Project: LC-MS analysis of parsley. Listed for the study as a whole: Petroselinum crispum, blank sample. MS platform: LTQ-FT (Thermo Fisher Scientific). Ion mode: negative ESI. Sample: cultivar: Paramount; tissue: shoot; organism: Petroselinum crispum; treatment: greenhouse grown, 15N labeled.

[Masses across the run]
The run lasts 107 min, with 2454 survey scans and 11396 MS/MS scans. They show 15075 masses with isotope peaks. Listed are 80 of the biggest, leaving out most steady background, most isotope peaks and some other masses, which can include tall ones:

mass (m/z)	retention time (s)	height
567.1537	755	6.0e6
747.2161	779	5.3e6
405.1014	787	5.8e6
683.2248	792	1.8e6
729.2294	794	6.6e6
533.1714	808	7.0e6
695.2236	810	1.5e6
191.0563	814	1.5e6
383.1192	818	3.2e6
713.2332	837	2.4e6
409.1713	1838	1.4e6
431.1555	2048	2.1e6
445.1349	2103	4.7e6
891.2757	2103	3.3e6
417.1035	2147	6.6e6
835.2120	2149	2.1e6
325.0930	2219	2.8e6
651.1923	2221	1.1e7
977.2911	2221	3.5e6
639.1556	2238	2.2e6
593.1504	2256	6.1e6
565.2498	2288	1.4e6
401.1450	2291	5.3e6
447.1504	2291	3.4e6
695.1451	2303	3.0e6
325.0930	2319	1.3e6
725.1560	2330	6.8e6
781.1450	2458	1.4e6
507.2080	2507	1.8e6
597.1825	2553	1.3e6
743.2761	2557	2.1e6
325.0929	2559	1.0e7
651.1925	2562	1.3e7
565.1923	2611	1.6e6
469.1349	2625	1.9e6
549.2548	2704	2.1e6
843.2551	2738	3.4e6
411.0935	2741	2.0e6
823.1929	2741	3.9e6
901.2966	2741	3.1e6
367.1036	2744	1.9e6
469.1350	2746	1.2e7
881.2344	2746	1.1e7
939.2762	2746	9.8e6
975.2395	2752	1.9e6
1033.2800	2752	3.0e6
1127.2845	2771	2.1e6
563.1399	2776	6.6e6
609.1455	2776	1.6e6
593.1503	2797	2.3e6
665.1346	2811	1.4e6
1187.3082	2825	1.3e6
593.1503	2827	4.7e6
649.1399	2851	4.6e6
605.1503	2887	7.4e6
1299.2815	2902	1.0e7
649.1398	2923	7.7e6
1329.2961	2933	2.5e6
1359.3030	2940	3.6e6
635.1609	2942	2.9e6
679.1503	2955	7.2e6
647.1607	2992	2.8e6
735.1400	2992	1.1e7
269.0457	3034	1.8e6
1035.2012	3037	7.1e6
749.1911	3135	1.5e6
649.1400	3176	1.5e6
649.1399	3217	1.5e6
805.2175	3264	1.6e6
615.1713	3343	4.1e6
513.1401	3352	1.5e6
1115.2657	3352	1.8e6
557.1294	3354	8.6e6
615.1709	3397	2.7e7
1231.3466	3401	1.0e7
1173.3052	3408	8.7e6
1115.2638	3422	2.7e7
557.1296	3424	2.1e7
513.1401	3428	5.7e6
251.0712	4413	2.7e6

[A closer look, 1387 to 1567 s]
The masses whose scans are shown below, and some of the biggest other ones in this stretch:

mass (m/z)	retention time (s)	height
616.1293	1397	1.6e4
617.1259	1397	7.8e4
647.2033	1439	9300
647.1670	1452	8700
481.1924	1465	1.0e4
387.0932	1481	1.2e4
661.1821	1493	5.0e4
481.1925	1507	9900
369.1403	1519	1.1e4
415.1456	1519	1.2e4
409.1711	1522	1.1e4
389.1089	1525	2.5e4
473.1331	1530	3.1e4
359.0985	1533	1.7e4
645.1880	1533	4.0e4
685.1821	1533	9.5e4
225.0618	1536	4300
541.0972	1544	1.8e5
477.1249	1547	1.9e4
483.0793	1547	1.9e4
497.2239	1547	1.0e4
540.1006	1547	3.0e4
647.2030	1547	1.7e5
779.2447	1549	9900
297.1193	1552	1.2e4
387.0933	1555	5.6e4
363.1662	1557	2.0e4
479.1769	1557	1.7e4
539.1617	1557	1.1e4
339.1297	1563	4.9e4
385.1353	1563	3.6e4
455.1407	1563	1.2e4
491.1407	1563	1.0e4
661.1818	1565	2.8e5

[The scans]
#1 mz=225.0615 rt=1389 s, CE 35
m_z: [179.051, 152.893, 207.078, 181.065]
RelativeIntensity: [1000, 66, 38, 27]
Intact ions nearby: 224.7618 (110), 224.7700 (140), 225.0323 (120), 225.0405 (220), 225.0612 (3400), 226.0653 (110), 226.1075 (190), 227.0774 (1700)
Tentative composition C7H13O8-. Much of the strong signal is not assigned to this ion.

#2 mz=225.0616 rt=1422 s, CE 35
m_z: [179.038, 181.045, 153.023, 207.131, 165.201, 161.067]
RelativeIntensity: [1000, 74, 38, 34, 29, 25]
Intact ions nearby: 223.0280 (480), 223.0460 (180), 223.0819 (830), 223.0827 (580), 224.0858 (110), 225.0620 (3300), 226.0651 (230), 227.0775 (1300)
The ion is C7H13O8-. A better scan would help confirm this. Much of the strong signal is not assigned to this ion.

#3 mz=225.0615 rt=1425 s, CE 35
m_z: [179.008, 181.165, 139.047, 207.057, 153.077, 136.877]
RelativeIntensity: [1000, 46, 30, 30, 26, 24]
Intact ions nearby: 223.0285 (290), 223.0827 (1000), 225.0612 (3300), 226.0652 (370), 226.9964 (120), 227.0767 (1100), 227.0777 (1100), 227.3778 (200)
The ion is C7H13O8-. A better scan would help confirm this. Much of the strong signal is not assigned to this ion.

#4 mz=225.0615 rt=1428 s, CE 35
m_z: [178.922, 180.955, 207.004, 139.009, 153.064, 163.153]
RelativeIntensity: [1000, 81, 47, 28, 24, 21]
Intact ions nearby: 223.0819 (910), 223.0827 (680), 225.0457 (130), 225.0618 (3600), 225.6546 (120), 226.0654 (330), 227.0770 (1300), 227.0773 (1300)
The ion is C7H13O8-. A better scan would help confirm this. Much of the strong signal is not assigned to this ion.

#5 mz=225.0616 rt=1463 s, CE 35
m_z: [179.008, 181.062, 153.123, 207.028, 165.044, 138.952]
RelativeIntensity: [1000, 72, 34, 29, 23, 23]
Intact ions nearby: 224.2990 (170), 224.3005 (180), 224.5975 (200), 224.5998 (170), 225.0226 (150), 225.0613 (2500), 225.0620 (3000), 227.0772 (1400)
Tentative composition C7H13O8-. A better scan would help confirm this. Much of the strong signal is not assigned to this ion. The spectrum may be mixed.

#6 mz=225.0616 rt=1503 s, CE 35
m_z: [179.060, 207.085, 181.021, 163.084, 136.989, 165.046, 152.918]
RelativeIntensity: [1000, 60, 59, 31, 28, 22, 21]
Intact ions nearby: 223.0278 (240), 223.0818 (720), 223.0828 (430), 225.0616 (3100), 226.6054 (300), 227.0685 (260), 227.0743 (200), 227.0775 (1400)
Tentative composition C7H13O8-. A better scan would help confirm this. Much of the strong signal is not assigned to this ion.

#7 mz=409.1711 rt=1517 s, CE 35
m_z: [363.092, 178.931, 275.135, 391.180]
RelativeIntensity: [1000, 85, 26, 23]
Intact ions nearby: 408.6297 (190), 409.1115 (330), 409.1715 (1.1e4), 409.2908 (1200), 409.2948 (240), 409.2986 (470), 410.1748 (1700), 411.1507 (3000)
The ion is C17H29O11-. A better scan would help confirm this. Much of the strong signal is not assigned to this ion.

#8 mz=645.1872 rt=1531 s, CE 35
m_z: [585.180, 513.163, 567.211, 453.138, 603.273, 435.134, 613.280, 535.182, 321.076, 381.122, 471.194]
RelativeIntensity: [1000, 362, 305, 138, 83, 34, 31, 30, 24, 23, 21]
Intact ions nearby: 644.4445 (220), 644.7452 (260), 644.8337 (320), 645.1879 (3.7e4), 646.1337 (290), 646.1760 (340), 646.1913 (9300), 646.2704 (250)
Formula only (level 4): C32H33F3N2O7S, [M-H]-.
Annotated peaks:
  567.211: C31H30F3N2O5-
  585.180: C31H30F3NO5S-•

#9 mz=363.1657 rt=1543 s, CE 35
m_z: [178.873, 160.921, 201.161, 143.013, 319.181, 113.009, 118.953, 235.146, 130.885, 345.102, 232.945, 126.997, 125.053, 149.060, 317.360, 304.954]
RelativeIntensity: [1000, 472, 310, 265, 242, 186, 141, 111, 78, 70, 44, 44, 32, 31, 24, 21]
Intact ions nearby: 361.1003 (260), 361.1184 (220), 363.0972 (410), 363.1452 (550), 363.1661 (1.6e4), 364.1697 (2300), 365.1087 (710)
Tentative composition C16H27O9-. Another ion of the same compound would help confirm this. Much of the strong signal is not assigned to this ion.

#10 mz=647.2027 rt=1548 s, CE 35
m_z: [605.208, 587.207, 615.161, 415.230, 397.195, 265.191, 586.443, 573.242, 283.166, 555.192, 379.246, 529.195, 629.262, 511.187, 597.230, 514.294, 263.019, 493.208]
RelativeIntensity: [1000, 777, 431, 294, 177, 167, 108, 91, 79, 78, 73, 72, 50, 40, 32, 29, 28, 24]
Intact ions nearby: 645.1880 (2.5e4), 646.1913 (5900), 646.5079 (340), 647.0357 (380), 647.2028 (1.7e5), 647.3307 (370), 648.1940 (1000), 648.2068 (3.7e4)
Tentative composition C24H39O20-. A better scan would help confirm this. Much of the strong signal is not assigned to this ion.

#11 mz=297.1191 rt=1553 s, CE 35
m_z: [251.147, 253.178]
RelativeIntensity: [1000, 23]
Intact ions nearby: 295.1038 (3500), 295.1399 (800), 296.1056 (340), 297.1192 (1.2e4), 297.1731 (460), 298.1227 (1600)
Tentative composition C11H21O9-. A better scan would help confirm this. Much of the strong signal is not assigned to this ion.

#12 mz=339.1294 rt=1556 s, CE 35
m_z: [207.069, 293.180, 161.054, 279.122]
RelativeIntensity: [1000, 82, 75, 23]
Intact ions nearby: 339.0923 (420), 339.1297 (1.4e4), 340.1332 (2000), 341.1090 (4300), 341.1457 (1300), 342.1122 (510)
Tentative composition C13H23O10-. Another ion of the same compound would help confirm this. Much of the strong signal is not assigned to this ion.

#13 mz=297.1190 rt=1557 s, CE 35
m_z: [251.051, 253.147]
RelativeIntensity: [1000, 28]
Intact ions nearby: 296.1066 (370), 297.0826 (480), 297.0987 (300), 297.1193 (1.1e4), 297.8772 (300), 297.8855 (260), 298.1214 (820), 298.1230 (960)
Tentative composition C11H21O9-. A better scan would help confirm this. Much of the strong signal is not assigned to this ion.

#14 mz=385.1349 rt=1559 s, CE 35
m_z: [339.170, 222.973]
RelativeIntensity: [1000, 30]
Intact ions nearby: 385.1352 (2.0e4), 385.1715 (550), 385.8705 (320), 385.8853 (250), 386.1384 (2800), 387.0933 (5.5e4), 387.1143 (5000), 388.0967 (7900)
Tentative composition C14H25O12-. A better scan would help confirm this. Much of the strong signal is not assigned to this ion.

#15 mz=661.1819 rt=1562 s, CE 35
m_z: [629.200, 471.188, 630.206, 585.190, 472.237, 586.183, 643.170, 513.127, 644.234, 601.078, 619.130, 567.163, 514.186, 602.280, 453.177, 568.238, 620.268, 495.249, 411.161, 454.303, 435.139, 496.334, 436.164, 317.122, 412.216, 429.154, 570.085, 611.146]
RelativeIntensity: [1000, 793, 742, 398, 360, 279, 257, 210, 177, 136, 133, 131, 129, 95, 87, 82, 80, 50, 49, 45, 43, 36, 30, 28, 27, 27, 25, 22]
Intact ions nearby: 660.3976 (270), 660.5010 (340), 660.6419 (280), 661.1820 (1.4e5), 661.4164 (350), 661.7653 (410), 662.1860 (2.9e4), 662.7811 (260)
Neutral losses: H2O to 643.170. Tentative formulas, best first: C28H39O14P2-, score 0.70. Top candidate: [M-H]- of C28H40O14P2. Under C28H39O14P2-: assigned ions: 643.170 C28H37O13P2-, 471.188 C22H31O11-, 411.161 C27H23O4-. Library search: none.

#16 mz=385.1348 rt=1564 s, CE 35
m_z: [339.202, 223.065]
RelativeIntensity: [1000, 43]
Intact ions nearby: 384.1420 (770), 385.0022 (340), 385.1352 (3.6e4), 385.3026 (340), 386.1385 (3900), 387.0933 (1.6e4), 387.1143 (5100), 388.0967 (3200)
Tentative composition C14H25O12-. A better scan would help confirm this. Much of the strong signal is not assigned to this ion.

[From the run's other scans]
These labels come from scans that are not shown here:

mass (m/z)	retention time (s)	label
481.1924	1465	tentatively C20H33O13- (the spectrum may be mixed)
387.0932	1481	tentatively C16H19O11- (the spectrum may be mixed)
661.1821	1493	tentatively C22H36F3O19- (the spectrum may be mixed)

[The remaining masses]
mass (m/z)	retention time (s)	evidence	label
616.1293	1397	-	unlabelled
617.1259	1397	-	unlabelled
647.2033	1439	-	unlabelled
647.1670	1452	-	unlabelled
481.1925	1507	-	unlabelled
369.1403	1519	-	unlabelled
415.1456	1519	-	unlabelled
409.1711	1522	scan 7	probably C17H29O11- (the spectrum may be mixed)
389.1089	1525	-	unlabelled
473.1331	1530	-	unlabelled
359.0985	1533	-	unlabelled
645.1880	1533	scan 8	probably C32H33F3N2O7S [M-H]-
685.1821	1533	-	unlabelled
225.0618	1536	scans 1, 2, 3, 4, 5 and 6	tentatively C7H13O8- (the spectrum may be mixed)
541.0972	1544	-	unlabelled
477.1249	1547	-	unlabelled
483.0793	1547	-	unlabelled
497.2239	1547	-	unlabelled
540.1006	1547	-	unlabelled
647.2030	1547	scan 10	tentatively C24H39O20- (the spectrum may be mixed)
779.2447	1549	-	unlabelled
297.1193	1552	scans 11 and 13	tentatively C11H21O9- (the spectrum may be mixed)
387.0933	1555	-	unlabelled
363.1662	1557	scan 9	tentatively C16H27O9- (the spectrum may be mixed)
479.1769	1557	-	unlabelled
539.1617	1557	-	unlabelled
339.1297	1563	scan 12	tentatively C13H23O10- (the spectrum may be mixed)
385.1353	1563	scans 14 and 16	tentatively C14H25O12- (the spectrum may be mixed)
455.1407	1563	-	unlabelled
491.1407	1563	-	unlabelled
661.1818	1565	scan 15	unlabelled